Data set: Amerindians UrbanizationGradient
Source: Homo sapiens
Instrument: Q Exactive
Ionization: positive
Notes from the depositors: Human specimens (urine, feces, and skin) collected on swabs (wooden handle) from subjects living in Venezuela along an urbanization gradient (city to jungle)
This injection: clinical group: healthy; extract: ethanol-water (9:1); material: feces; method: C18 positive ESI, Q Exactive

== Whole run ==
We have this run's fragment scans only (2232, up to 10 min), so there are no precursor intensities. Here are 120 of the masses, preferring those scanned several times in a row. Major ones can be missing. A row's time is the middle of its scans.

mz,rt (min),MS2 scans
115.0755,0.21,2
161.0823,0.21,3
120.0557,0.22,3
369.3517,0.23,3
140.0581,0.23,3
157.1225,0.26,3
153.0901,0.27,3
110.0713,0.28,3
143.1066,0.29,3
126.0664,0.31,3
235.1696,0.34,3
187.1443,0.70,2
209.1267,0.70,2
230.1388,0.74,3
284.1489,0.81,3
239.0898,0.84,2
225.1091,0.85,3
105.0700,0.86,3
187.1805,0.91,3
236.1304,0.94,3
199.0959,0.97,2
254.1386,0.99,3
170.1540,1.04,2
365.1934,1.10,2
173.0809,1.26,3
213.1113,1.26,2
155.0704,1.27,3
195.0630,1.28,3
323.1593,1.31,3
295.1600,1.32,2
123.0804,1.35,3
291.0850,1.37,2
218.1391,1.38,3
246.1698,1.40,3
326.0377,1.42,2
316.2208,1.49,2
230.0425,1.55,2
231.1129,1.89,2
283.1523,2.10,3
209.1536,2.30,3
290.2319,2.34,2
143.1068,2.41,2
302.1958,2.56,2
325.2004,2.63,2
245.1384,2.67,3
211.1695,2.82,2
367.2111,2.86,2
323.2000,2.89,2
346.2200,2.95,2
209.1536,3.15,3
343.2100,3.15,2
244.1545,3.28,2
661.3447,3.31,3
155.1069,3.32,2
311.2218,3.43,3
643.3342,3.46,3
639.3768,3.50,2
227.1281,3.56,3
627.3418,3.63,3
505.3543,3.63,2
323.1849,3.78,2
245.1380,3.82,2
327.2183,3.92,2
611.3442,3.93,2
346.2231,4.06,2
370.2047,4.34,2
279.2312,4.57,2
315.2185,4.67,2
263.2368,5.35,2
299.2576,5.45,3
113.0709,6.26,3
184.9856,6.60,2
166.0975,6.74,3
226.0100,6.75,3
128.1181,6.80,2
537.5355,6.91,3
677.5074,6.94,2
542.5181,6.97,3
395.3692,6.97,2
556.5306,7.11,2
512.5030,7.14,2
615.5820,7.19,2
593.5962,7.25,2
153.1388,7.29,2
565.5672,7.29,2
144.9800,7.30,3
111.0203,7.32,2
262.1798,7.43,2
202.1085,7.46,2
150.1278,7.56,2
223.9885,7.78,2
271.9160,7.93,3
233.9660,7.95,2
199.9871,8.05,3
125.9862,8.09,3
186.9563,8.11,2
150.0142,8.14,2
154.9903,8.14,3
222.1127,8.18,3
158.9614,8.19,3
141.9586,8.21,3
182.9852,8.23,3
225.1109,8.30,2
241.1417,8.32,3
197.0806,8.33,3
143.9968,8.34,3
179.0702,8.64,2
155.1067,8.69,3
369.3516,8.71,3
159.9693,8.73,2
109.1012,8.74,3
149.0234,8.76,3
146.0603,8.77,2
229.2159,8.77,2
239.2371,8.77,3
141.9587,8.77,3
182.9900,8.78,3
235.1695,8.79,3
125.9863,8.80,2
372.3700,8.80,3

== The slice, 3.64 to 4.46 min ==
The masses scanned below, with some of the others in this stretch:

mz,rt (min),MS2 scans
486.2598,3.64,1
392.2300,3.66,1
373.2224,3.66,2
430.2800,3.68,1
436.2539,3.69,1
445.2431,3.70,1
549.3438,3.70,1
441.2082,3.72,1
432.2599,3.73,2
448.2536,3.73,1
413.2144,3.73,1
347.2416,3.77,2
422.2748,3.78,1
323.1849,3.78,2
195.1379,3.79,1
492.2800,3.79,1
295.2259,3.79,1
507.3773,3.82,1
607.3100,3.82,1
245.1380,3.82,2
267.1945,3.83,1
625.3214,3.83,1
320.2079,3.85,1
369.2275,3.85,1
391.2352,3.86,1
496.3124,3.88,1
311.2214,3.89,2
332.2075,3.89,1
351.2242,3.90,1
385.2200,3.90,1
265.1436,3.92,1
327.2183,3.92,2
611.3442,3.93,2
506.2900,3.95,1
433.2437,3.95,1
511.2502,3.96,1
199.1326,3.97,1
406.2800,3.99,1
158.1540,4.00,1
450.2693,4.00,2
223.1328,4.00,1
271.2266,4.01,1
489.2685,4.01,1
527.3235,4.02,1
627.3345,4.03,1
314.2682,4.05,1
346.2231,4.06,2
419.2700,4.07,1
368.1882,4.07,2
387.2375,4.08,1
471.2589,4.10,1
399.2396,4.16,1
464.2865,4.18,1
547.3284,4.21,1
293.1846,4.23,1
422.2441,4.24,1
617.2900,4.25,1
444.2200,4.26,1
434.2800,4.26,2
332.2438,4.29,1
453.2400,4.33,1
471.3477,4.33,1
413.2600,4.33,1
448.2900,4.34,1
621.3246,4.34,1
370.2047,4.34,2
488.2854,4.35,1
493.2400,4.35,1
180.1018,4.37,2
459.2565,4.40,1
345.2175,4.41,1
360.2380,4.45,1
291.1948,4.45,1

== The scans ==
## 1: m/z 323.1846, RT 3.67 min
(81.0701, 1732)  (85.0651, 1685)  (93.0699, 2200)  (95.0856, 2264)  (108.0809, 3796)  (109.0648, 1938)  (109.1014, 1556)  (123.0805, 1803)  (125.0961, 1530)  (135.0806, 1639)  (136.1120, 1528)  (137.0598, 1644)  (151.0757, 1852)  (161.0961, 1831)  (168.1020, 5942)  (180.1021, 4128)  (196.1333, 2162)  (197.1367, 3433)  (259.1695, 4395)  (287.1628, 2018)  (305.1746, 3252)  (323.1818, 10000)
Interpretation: Losses from the precursor: H2O to 305.1746, 2 H2O to 287.1628, CH2O2 + H2O to 259.1695. Fragments with one fitting formula: 136.1120 C9H14N+, 109.1014 C8H13+, 108.0809 C7H10N+, 95.0856 C7H11+, 93.0699 C7H9+, 81.0701 C6H9+.

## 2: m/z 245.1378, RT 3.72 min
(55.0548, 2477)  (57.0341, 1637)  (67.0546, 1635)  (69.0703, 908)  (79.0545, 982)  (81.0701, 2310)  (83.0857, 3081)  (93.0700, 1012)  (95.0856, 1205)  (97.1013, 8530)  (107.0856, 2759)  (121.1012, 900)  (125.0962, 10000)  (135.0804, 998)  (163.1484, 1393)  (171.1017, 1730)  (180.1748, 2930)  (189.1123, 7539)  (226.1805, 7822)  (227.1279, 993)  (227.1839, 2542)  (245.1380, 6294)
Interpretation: Best ion formula, uncertain: C12H21O5+.
Peak formulas, by exact mass: 55.0548 = C4H7+; 57.0341 = C3H5O+; 67.0546 = C5H7+; 69.0703 = C5H9+; 79.0545 = C6H7+; 81.0701 = C6H9+; 83.0857 = C6H11+; 93.0700 = C7H9+; 95.0856 = C7H11+; 97.1013 = C7H13+; 107.0856 = C8H11+; 125.0962 = C8H13O+; 135.0804 = C9H11O+; 171.1017 = C9H15O3+; 189.1123 = C9H17O4+; 227.1279 = C12H19O4+; 245.1380 = C12H21O5+ precursor

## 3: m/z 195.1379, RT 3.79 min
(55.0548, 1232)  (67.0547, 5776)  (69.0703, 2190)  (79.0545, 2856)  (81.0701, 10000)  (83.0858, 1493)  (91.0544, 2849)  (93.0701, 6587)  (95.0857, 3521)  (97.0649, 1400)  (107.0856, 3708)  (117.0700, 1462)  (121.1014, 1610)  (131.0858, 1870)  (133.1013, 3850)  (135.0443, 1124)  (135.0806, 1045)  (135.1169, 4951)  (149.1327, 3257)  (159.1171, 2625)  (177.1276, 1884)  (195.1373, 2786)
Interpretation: The ion is C12H19O2+.
Peak formulas, by exact mass: 55.0548 = C4H7+; 67.0547 = C5H7+; 69.0703 = C5H9+; 79.0545 = C6H7+; 81.0701 = C6H9+; 83.0858 = C6H11+; 91.0544 = C7H7+; 93.0701 = C7H9+; 95.0857 = C7H11+; 97.0649 = C6H9O+; 107.0856 = C8H11+; 117.0700 = C9H9+; 131.0858 = C10H11+; 133.1013 = C10H13+; 135.0806 = C9H11O+; 135.1169 = C10H15+; 149.1327 = C11H17+; 159.1171 = C12H15+; 177.1276 = C12H17O+; 195.1373 = C12H19O2+ precursor

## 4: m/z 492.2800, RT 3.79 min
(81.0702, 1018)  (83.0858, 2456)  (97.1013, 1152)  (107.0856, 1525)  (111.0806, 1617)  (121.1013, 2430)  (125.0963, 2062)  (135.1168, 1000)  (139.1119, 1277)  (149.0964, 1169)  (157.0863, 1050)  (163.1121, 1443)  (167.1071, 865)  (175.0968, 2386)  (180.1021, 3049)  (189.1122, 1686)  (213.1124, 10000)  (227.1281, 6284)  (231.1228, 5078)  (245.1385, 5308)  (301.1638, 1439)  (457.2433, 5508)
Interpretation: The ion is C23H42NO10+.
Peak formulas, by exact mass: 81.0702 = C6H9+; 83.0858 = C6H11+; 97.1013 = C7H13+; 107.0856 = C8H11+; 111.0806 = C7H11O+; 125.0963 = C8H13O+; 135.1168 = C10H15+; 139.1119 = C9H15O+; 149.0964 = C10H13O+; 157.0863 = C8H13O3+; 163.1121 = C11H15O+; 167.1071 = C10H15O2+; 175.0968 = C8H15O4+; 180.1021 = C10H14NO2+; 189.1122 = C9H17O4+; 213.1124 = C11H17O4+; 227.1281 = C12H19O4+; 231.1228 = C11H19O5+; 245.1385 = C12H21O5+; 301.1638 = C15H25O6+; 457.2433 = C23H37O9+

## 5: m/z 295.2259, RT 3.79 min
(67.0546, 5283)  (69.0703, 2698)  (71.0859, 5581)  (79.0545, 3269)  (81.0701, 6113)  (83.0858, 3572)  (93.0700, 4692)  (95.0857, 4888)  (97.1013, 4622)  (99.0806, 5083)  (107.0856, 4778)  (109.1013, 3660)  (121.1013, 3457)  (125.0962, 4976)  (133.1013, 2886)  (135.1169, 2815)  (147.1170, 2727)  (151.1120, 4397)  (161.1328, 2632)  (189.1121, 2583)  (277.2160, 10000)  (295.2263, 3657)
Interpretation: The ion is C18H31O3+.
Peak formulas, by exact mass: 67.0546 = C5H7+; 69.0703 = C5H9+; 71.0859 = C5H11+; 79.0545 = C6H7+; 81.0701 = C6H9+; 83.0858 = C6H11+; 93.0700 = C7H9+; 95.0857 = C7H11+; 97.1013 = C7H13+; 99.0806 = C6H11O+; 107.0856 = C8H11+; 109.1013 = C8H13+; 125.0962 = C8H13O+; 133.1013 = C10H13+; 135.1169 = C10H15+; 147.1170 = C11H15+; 151.1120 = C10H15O+; 161.1328 = C12H17+; 277.2160 = C18H29O2+; 295.2263 = C18H31O3+ precursor

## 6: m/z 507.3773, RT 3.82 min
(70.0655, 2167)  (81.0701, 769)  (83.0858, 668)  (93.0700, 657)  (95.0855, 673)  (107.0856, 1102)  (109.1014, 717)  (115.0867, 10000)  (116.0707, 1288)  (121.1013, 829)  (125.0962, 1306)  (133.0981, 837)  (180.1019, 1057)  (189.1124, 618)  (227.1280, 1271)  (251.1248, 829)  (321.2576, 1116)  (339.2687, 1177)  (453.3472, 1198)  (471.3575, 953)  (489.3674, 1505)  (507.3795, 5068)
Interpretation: Likely formula C29H50N2O5 ([M+H]+, ion C29H51N2O5+).
Peak formulas, by exact mass: 70.0655 = C4H8N+; 81.0701 = C6H9+; 83.0858 = C6H11+; 93.0700 = C7H9+; 95.0855 = C7H11+; 107.0856 = C8H11+; 109.1014 = C8H13+; 115.0867 = C5H11N2O+; 116.0707 = C5H10NO2+; 125.0962 = C8H13O+; 133.0981 = C5H13N2O2+; 180.1019 = C10H14NO2+; 189.1124 = C9H17O4+; 227.1280 = C12H19O4+; 453.3472 = C29H45N2O2+; 471.3575 = C29H47N2O3+; 489.3674 = C29H49N2O4+; 507.3795 = C29H51N2O5+ precursor

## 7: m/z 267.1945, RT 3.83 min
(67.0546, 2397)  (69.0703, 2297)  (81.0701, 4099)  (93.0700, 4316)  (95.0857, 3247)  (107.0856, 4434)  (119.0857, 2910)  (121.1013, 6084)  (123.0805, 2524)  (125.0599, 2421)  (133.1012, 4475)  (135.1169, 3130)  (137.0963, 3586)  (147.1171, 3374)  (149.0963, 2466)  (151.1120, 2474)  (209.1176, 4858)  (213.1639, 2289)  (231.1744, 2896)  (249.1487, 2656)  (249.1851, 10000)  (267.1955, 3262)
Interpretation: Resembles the [M+H-2H2O]+ spectrum of FA 18:2;O3 (m/z 293.2111); the precursor differs by -C2H2. 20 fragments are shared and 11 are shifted. That gives C16H27O3+. The scaffold is a hypothesis.
Peak formulas, by exact mass: 67.0546 = C5H7+; 69.0703 = C5H9+; 81.0701 = C6H9+; 93.0700 = C7H9+; 95.0857 = C7H11+; 107.0856 = C8H11+; 119.0857 = C9H11+; 123.0805 = C8H11O+; 133.1012 = C10H13+; 135.1169 = C10H15+; 137.0963 = C9H13O+; 147.1171 = C11H15+; 149.0963 = C10H13O+; 151.1120 = C10H15O+; 213.1639 = C16H21+; 231.1744 = C16H23O+; 249.1851 = C16H25O2+; 267.1955 = C16H27O3+ precursor

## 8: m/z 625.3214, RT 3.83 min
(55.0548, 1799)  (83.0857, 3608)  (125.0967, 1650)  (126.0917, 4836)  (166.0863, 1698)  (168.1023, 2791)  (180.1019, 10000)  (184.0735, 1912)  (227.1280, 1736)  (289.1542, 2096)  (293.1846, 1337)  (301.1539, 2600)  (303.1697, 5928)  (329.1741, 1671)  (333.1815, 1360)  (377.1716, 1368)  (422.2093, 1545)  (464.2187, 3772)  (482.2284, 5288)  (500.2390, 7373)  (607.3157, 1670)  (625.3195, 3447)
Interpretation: Likely formula C33H44N4O8 ([M+H]+, ion C33H45N4O8+). Class: Tetrapyrroles and derivatives. A better scan would help confirm this.
Peak formulas, by exact mass: 55.0548 = C4H7+; 83.0857 = C6H11+; 125.0967 = C8H13O+; 126.0917 = C7H12NO+; 166.0863 = C9H12NO2+; 168.1023 = C9H14NO2+; 180.1019 = C10H14NO2+; 289.1542 = C16H21N2O3+; 293.1846 = C16H25N2O3+; 301.1539 = C17H21N2O3+; 303.1697 = C17H23N2O3+; 329.1741 = C20H25O4+; 333.1815 = C18H25N2O4+; 377.1716 = C19H25N2O6+; 422.2093 = C24H28N3O4+; 464.2187 = C26H30N3O5+; 482.2284 = C26H32N3O6+; 500.2390 = C26H34N3O7+; 607.3157 = C33H43N4O7+; 625.3195 = C33H45N4O8+ precursor

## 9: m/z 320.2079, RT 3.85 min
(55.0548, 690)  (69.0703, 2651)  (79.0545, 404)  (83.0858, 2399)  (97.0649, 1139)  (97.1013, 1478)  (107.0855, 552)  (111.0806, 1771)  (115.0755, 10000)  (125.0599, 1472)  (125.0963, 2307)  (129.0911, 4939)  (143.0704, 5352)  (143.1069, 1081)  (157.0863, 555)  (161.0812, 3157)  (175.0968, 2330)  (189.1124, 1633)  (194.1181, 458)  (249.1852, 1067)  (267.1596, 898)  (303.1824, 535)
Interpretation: Likely formula C15H26O6 ([M+NH4]+, ion C15H30NO6+).
Peak formulas, by exact mass: 55.0548 = C4H7+; 69.0703 = C5H9+; 79.0545 = C6H7+; 83.0858 = C6H11+; 97.0649 = C6H9O+; 97.1013 = C7H13+; 107.0855 = C8H11+; 111.0806 = C7H11O+; 115.0755 = C6H11O2+; 125.0599 = C7H9O2+; 125.0963 = C8H13O+; 129.0911 = C7H13O2+; 143.0704 = C7H11O3+; 143.1069 = C8H15O2+; 157.0863 = C8H13O3+; 161.0812 = C7H13O4+; 175.0968 = C8H15O4+; 189.1124 = C9H17O4+; 267.1596 = C15H23O4+; 303.1824 = C15H27O6+
Possible structures for C15H26O6 [M+NH4]+ (probability): O=C(O)CCCCCCCOC(=O)CCCCCC(=O)O (in silico), p=15%; O=C(O)CCCCCCCC(=O)OCCCCCC(=O)O (in silico), p=4%; something else, p=81%

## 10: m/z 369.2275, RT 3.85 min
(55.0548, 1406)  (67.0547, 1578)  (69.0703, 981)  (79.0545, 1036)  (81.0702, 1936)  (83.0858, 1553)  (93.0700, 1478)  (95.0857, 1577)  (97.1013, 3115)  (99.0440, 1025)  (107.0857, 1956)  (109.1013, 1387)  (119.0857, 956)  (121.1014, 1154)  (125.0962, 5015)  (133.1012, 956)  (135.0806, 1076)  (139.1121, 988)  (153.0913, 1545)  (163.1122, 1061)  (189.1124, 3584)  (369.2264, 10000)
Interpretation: The ion is C20H33O6+.
Peak formulas, by exact mass: 55.0548 = C4H7+; 67.0547 = C5H7+; 69.0703 = C5H9+; 79.0545 = C6H7+; 81.0702 = C6H9+; 83.0858 = C6H11+; 93.0700 = C7H9+; 95.0857 = C7H11+; 97.1013 = C7H13+; 99.0440 = C5H7O2+; 107.0857 = C8H11+; 109.1013 = C8H13+; 119.0857 = C9H11+; 125.0962 = C8H13O+; 133.1012 = C10H13+; 135.0806 = C9H11O+; 139.1121 = C9H15O+; 153.0913 = C9H13O2+; 163.1122 = C11H15O+; 189.1124 = C9H17O4+; 369.2264 = C20H33O6+ precursor

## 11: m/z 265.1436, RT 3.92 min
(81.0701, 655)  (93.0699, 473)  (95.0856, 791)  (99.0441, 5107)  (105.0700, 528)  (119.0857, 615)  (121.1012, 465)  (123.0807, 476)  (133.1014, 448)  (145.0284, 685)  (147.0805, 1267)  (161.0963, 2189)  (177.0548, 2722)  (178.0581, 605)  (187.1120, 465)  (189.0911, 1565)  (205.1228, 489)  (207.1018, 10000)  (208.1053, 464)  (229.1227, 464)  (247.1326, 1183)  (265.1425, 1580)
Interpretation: The ion is C15H21O4+.
Peak formulas, by exact mass: 81.0701 = C6H9+; 93.0699 = C7H9+; 95.0856 = C7H11+; 99.0441 = C5H7O2+; 105.0700 = C8H9+; 119.0857 = C9H11+; 123.0807 = C8H11O+; 133.1014 = C10H13+; 145.0284 = C9H5O2+; 147.0805 = C10H11O+; 161.0963 = C11H13O+; 177.0548 = C10H9O3+; 187.1120 = C13H15O+; 189.0911 = C12H13O2+; 205.1228 = C13H17O2+; 207.1018 = C12H15O3+; 229.1227 = C15H17O2+; 247.1326 = C15H19O3+; 265.1425 = C15H21O4+ precursor

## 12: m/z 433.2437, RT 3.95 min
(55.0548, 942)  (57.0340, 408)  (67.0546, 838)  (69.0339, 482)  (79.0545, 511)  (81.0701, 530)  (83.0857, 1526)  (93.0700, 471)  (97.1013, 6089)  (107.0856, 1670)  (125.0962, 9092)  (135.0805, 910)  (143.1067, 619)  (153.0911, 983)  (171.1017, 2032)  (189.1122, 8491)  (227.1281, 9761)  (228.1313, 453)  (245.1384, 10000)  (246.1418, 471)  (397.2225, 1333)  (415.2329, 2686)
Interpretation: Best ion formula, uncertain: C21H37O9+.
Peak formulas, by exact mass: 55.0548 = C4H7+; 57.0340 = C3H5O+; 67.0546 = C5H7+; 69.0339 = C4H5O+; 79.0545 = C6H7+; 81.0701 = C6H9+; 83.0857 = C6H11+; 93.0700 = C7H9+; 97.1013 = C7H13+; 107.0856 = C8H11+; 125.0962 = C8H13O+; 135.0805 = C9H11O+; 143.1067 = C8H15O2+; 153.0911 = C9H13O2+; 171.1017 = C9H15O3+; 189.1122 = C9H17O4+; 227.1281 = C12H19O4+; 245.1384 = C12H21O5+; 397.2225 = C21H33O7+; 415.2329 = C21H35O8+

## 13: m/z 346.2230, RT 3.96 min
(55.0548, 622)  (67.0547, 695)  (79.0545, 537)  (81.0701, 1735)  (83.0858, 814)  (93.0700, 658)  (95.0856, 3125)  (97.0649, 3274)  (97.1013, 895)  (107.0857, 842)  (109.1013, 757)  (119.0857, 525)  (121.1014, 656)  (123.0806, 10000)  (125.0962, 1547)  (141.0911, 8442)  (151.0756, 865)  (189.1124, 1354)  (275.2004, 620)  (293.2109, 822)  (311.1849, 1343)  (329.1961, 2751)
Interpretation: Likely formula C17H28O6 ([M+NH4]+, ion C17H32NO6+).
Peak formulas, by exact mass: 55.0548 = C4H7+; 67.0547 = C5H7+; 79.0545 = C6H7+; 81.0701 = C6H9+; 83.0858 = C6H11+; 93.0700 = C7H9+; 95.0856 = C7H11+; 97.0649 = C6H9O+; 97.1013 = C7H13+; 107.0857 = C8H11+; 109.1013 = C8H13+; 119.0857 = C9H11+; 123.0806 = C8H11O+; 125.0962 = C8H13O+; 141.0911 = C8H13O2+; 151.0756 = C9H11O2+; 189.1124 = C9H17O4+; 311.1849 = C17H27O5+; 329.1961 = C17H29O6+

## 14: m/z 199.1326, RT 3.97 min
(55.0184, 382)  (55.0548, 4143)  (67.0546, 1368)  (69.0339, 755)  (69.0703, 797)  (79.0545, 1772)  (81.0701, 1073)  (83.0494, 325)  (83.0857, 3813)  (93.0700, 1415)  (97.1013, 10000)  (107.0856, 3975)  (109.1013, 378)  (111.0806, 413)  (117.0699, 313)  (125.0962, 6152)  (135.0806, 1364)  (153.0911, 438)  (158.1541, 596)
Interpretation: The ion is C11H19O3+.
Peak formulas, by exact mass: 55.0548 = C4H7+; 67.0546 = C5H7+; 69.0339 = C4H5O+; 69.0703 = C5H9+; 79.0545 = C6H7+; 81.0701 = C6H9+; 83.0857 = C6H11+; 93.0700 = C7H9+; 97.1013 = C7H13+; 107.0856 = C8H11+; 111.0806 = C7H11O+; 125.0962 = C8H13O+; 135.0806 = C9H11O+; 153.0911 = C9H13O2+

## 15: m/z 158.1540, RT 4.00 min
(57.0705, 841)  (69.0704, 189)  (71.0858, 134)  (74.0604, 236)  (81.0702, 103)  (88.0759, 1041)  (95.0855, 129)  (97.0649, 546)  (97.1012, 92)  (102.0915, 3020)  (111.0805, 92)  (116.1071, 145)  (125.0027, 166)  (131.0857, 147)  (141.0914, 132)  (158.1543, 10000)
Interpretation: Likely formula C9H19NO ([M+H]+, ion C9H20NO+).
Peak formulas, by exact mass: 57.0705 = C4H9+; 69.0704 = C5H9+; 71.0858 = C5H11+; 74.0604 = C3H8NO+; 88.0759 = C4H10NO+; 95.0855 = C7H11+; 102.0915 = C5H12NO+; 116.1071 = C6H14NO+; 158.1543 = C9H20NO+ precursor

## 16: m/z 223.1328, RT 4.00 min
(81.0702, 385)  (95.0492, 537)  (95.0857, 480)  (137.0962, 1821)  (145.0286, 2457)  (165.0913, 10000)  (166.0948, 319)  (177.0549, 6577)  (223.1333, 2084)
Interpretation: The ion is C13H19O3+.
Peak formulas, by exact mass: 95.0492 = C6H7O+; 95.0857 = C7H11+; 137.0962 = C9H13O+; 165.0913 = C10H13O2+; 223.1333 = C13H19O3+ precursor

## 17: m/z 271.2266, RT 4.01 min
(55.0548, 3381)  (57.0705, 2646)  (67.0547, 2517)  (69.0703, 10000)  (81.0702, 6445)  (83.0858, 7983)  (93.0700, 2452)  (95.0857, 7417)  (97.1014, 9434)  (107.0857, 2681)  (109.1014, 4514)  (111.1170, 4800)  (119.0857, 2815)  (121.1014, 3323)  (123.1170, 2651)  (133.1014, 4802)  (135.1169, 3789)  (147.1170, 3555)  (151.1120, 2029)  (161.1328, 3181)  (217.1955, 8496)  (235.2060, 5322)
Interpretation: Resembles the [M+H]+ spectrum of 16-hydroxypalmitic acid (O=C(O)CCCCCCCCCCCCCCCO, m/z 273.2424); the precursor differs by -H2. 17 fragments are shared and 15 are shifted. Likely C16H30O3, observed as [M+H]+. Suggests two fewer hydrogens (one more ring or double bond). Treat the relationship as a lead only.
Peak formulas, by exact mass: 55.0548 = C4H7+; 57.0705 = C4H9+; 67.0547 = C5H7+; 69.0703 = C5H9+; 81.0702 = C6H9+; 83.0858 = C6H11+; 93.0700 = C7H9+; 95.0857 = C7H11+; 97.1014 = C7H13+; 107.0857 = C8H11+; 109.1014 = C8H13+; 111.1170 = C8H15+; 119.0857 = C9H11+; 123.1170 = C9H15+; 133.1014 = C10H13+; 135.1169 = C10H15+; 147.1170 = C11H15+; 217.1955 = C16H25+; 235.2060 = C16H27O+

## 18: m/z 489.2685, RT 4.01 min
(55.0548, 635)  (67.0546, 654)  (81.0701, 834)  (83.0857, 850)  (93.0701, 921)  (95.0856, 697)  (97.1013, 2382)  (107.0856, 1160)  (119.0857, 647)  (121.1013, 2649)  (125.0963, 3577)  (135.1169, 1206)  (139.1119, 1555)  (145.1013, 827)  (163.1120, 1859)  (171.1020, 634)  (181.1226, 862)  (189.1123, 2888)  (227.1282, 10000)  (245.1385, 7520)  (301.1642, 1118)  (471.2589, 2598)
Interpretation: The ion is C24H41O10+.
Peak formulas, by exact mass: 55.0548 = C4H7+; 67.0546 = C5H7+; 81.0701 = C6H9+; 83.0857 = C6H11+; 93.0701 = C7H9+; 95.0856 = C7H11+; 97.1013 = C7H13+; 107.0856 = C8H11+; 119.0857 = C9H11+; 125.0963 = C8H13O+; 135.1169 = C10H15+; 139.1119 = C9H15O+; 145.1013 = C11H13+; 163.1120 = C11H15O+; 171.1020 = C9H15O3+; 181.1226 = C11H17O2+; 189.1123 = C9H17O4+; 227.1282 = C12H19O4+; 245.1385 = C12H21O5+; 301.1642 = C15H25O6+; 471.2589 = C24H39O9+

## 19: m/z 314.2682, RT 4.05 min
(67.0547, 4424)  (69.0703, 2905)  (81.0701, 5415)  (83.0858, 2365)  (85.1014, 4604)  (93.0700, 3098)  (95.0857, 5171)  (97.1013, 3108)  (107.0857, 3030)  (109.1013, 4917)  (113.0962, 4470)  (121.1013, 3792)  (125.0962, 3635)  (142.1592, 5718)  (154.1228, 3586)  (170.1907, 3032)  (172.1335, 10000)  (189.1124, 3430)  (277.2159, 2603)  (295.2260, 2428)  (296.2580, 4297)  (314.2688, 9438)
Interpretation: The ion is C18H36NO3+.
Peak formulas, by exact mass: 67.0547 = C5H7+; 69.0703 = C5H9+; 81.0701 = C6H9+; 83.0858 = C6H11+; 85.1014 = C6H13+; 93.0700 = C7H9+; 95.0857 = C7H11+; 97.1013 = C7H13+; 107.0857 = C8H11+; 109.1013 = C8H13+; 113.0962 = C7H13O+; 125.0962 = C8H13O+; 142.1592 = C9H20N+; 154.1228 = C9H16NO+; 170.1907 = C11H24N+; 172.1335 = C9H18NO2+; 296.2580 = C18H34NO2+; 314.2688 = C18H36NO3+ precursor

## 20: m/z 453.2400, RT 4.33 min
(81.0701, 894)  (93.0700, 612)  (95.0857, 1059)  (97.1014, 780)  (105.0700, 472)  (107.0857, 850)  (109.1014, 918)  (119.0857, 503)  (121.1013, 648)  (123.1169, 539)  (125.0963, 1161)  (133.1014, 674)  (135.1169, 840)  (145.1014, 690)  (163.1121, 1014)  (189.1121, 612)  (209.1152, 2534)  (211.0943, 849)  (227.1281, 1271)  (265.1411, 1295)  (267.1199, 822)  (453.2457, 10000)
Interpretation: Fragments with one fitting formula: 145.1014 C11H13+, 135.1169 C10H15+, 133.1014 C10H13+, 123.1169 C9H15+, 119.0857 C9H11+, 109.1014 C8H13+, 107.0857 C8H11+, 105.0700 C8H9+, 97.1014 C7H13+, 95.0857 C7H11+, 93.0700 C7H9+, 81.0701 C6H9+.

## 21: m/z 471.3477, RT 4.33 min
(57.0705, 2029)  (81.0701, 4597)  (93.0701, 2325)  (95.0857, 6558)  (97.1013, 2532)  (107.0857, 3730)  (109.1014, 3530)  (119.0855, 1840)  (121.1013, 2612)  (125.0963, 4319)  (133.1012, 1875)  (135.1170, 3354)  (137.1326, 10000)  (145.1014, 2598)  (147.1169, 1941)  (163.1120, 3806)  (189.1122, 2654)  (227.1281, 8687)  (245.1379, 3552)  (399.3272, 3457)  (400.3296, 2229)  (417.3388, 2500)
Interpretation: The ion is C30H47O4+. A better scan would help confirm this.
Peak formulas, by exact mass: 57.0705 = C4H9+; 81.0701 = C6H9+; 93.0701 = C7H9+; 95.0857 = C7H11+; 97.1013 = C7H13+; 107.0857 = C8H11+; 109.1014 = C8H13+; 119.0855 = C9H11+; 125.0963 = C8H13O+; 133.1012 = C10H13+; 135.1170 = C10H15+; 137.1326 = C10H17+; 145.1014 = C11H13+; 147.1169 = C11H15+; 163.1120 = C11H15O+; 189.1122 = C9H17O4+; 227.1281 = C12H19O4+; 399.3272 = C27H43O2+; 417.3388 = C27H45O3+

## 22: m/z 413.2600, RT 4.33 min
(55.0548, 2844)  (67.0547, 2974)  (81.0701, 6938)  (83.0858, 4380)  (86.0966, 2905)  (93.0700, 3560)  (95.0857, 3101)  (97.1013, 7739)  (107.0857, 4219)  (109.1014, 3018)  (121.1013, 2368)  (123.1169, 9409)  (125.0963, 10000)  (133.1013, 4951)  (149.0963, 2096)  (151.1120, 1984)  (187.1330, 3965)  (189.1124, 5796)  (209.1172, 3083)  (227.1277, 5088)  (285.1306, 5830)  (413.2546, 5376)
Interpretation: Fragments with one fitting formula: 133.1013 C10H13+, 123.1169 C9H15+, 109.1014 C8H13+, 107.0857 C8H11+, 97.1013 C7H13+, 95.0857 C7H11+, 93.0700 C7H9+, 86.0966 C5H12N+, 83.0858 C6H11+, 81.0701 C6H9+, 67.0547 C5H7+, 55.0548 C4H7+. Commonly read as 86.0966 (leucine or isoleucine immonium), though other structures fit.

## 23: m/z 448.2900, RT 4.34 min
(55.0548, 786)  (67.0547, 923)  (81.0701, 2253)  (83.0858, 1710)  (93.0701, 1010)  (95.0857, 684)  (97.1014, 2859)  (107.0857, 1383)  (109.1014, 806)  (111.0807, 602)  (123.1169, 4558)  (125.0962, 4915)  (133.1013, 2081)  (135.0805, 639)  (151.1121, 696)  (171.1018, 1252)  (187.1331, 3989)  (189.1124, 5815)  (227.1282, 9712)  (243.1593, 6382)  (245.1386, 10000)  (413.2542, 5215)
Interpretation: Best ion formula, uncertain: C22H42NO8+.
Peak formulas, by exact mass: 55.0548 = C4H7+; 67.0547 = C5H7+; 81.0701 = C6H9+; 83.0858 = C6H11+; 93.0701 = C7H9+; 95.0857 = C7H11+; 97.1014 = C7H13+; 107.0857 = C8H11+; 109.1014 = C8H13+; 111.0807 = C7H11O+; 123.1169 = C9H15+; 125.0962 = C8H13O+; 133.1013 = C10H13+; 135.0805 = C9H11O+; 151.1121 = C10H15O+; 171.1018 = C9H15O3+; 187.1331 = C10H19O3+; 189.1124 = C9H17O4+; 227.1282 = C12H19O4+; 243.1593 = C13H23O4+; 245.1386 = C12H21O5+; 413.2542 = C22H37O7+

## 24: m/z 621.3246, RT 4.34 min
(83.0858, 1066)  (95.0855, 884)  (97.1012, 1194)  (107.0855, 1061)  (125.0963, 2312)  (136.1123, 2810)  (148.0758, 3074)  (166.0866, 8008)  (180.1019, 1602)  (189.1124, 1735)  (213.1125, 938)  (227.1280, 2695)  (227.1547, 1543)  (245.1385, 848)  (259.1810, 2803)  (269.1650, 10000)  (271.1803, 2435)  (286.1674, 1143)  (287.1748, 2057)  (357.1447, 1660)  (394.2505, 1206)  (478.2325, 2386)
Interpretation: Fragments with one fitting formula: 136.1123 C9H14N+, 107.0855 C8H11+, 97.1012 C7H13+, 95.0855 C7H11+, 83.0858 C6H11+.

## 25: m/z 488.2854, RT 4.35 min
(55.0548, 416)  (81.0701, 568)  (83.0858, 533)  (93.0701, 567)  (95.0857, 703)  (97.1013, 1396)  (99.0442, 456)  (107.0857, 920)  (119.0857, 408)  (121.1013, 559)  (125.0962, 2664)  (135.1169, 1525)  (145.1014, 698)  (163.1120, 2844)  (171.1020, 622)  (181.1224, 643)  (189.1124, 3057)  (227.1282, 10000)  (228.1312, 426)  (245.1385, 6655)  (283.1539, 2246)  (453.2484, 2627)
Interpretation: Likely formula C24H38O9 ([M+NH4]+, ion C24H42NO9+). Another ion of the same compound would help confirm this.
Peak formulas, by exact mass: 55.0548 = C4H7+; 81.0701 = C6H9+; 83.0858 = C6H11+; 93.0701 = C7H9+; 95.0857 = C7H11+; 97.1013 = C7H13+; 99.0442 = C5H7O2+; 107.0857 = C8H11+; 119.0857 = C9H11+; 125.0962 = C8H13O+; 135.1169 = C10H15+; 145.1014 = C11H13+; 163.1120 = C11H15O+; 171.1020 = C9H15O3+; 181.1224 = C11H17O2+; 189.1124 = C9H17O4+; 227.1282 = C12H19O4+; 245.1385 = C12H21O5+; 283.1539 = C15H23O5+; 453.2484 = C24H37O8+

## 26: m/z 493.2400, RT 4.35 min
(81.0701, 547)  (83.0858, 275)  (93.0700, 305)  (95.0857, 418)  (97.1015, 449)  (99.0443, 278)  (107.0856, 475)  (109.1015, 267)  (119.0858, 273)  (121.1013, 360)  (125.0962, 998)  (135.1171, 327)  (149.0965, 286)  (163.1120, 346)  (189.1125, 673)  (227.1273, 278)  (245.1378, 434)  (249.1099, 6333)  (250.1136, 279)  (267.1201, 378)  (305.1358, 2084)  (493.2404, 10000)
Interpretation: Comes out with scan 25, and the two masses fit one molecule, C24H38O9, as [M+NH4]+ there and [M+Na]+ here. That would make the ion C24H38NaO9+.
Peak formulas, by exact mass: 81.0701 = C6H9+; 83.0858 = C6H11+; 93.0700 = C7H9+; 95.0857 = C7H11+; 97.1015 = C7H13+; 99.0443 = C5H7O2+; 107.0856 = C8H11+; 109.1015 = C8H13+; 119.0858 = C9H11+; 125.0962 = C8H13O+; 135.1171 = C10H15+; 149.0965 = C10H13O+; 163.1120 = C11H15O+; 189.1125 = C9H17O4+; 227.1273 = C12H19O4+; 249.1099 = C12H18NaO4+; 267.1201 = C12H20NaO5+; 305.1358 = C15H22NaO5+; 493.2404 = C24H38NaO9+ precursor

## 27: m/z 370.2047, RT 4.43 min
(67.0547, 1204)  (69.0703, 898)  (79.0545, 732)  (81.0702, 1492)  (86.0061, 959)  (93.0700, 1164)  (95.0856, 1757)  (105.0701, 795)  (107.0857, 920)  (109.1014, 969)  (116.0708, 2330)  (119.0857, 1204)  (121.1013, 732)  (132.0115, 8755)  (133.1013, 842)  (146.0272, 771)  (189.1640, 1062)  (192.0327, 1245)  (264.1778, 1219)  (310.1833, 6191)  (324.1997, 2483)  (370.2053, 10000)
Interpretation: Likely formula C19H31NO4S ([M+H]+, ion C19H32NO4S+). Class: Carboxylic acids and derivatives.
Peak formulas, by exact mass: 67.0547 = C5H7+; 69.0703 = C5H9+; 79.0545 = C6H7+; 81.0702 = C6H9+; 86.0061 = C3H4NS+; 93.0700 = C7H9+; 95.0856 = C7H11+; 105.0701 = C8H9+; 107.0857 = C8H11+; 109.1014 = C8H13+; 116.0708 = C5H10NO2+; 119.0857 = C9H11+; 132.0115 = C4H6NO2S+; 133.1013 = C10H13+; 146.0272 = C5H8NO2S+; 189.1640 = C14H21+; 192.0327 = C6H10NO4S+; 264.1778 = C16H26NS+; 310.1833 = C17H28NO2S+; 324.1997 = C18H30NO2S+; 370.2053 = C19H32NO4S+ precursor

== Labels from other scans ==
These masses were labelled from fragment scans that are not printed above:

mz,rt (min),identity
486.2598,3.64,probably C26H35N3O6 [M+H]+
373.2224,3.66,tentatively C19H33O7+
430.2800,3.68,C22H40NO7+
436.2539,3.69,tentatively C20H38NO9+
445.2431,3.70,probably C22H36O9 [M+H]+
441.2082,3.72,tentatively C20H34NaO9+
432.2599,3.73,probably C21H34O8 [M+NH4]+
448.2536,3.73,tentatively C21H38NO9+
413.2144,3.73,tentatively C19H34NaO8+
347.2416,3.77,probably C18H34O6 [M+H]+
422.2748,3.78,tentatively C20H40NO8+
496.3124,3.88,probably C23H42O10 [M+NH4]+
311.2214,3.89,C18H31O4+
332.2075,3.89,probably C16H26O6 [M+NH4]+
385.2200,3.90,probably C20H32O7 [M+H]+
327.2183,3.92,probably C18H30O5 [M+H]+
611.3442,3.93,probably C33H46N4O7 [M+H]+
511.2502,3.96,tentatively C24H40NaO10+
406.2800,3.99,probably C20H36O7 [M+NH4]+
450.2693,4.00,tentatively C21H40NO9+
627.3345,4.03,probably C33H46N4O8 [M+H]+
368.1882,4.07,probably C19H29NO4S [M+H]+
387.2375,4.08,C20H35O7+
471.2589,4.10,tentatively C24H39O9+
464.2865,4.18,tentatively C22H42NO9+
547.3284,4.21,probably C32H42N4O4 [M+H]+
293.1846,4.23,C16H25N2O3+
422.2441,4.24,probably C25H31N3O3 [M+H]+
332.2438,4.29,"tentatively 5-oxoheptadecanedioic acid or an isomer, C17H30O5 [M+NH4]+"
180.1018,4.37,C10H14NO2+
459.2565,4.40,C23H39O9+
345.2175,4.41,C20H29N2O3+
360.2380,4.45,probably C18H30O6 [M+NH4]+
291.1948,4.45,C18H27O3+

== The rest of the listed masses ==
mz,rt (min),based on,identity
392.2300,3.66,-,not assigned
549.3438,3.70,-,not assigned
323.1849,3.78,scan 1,not assigned
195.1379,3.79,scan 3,C12H19O2+
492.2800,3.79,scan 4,C23H42NO10+
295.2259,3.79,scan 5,C18H31O3+
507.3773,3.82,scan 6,probably C29H50N2O5 [M+H]+
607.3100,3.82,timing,probably [M+H-H2O]+ of the molecule that gives 625.3214 (C33H44N4O8)
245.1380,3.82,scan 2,tentatively C12H21O5+
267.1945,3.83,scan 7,C16H27O3+
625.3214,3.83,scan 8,probably C33H44N4O8 [M+H]+
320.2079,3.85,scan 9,probably C15H26O6 [M+NH4]+
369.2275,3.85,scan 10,C20H33O6+
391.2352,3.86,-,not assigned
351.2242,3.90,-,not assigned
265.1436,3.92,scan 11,C15H21O4+
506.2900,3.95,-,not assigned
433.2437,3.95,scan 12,tentatively C21H37O9+
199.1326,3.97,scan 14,C11H19O3+
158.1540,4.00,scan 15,probably C9H19NO [M+H]+
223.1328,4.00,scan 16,C13H19O3+
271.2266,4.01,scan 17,probably C16H30O3 [M+H]+
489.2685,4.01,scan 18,C24H41O10+
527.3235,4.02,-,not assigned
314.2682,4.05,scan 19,C18H36NO3+
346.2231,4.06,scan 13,probably C17H28O6 [M+NH4]+
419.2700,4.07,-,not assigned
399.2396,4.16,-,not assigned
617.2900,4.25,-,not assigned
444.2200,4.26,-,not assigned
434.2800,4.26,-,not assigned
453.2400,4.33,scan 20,not assigned
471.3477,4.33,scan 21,probably C30H47O4+
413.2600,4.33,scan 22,not assigned
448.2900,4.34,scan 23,tentatively C22H42NO8+
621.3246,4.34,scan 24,not assigned
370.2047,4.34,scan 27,probably C19H31NO4S [M+H]+
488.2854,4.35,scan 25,probably C24H38O9 [M+NH4]+
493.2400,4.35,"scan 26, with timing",probably [M+Na]+ of the molecule that gives 488.2854 (C24H38O9)

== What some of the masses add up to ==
- At 3.83 min, 2 masses probably come from one molecule, C33H44N4O8: 625.3214 [M+H]+ and 607.3100 [M+H-H2O]+.
- At 4.35 min, 2 masses probably come from one molecule, C24H38O9: 488.2854 [M+NH4]+ and 493.2400 [M+Na]+.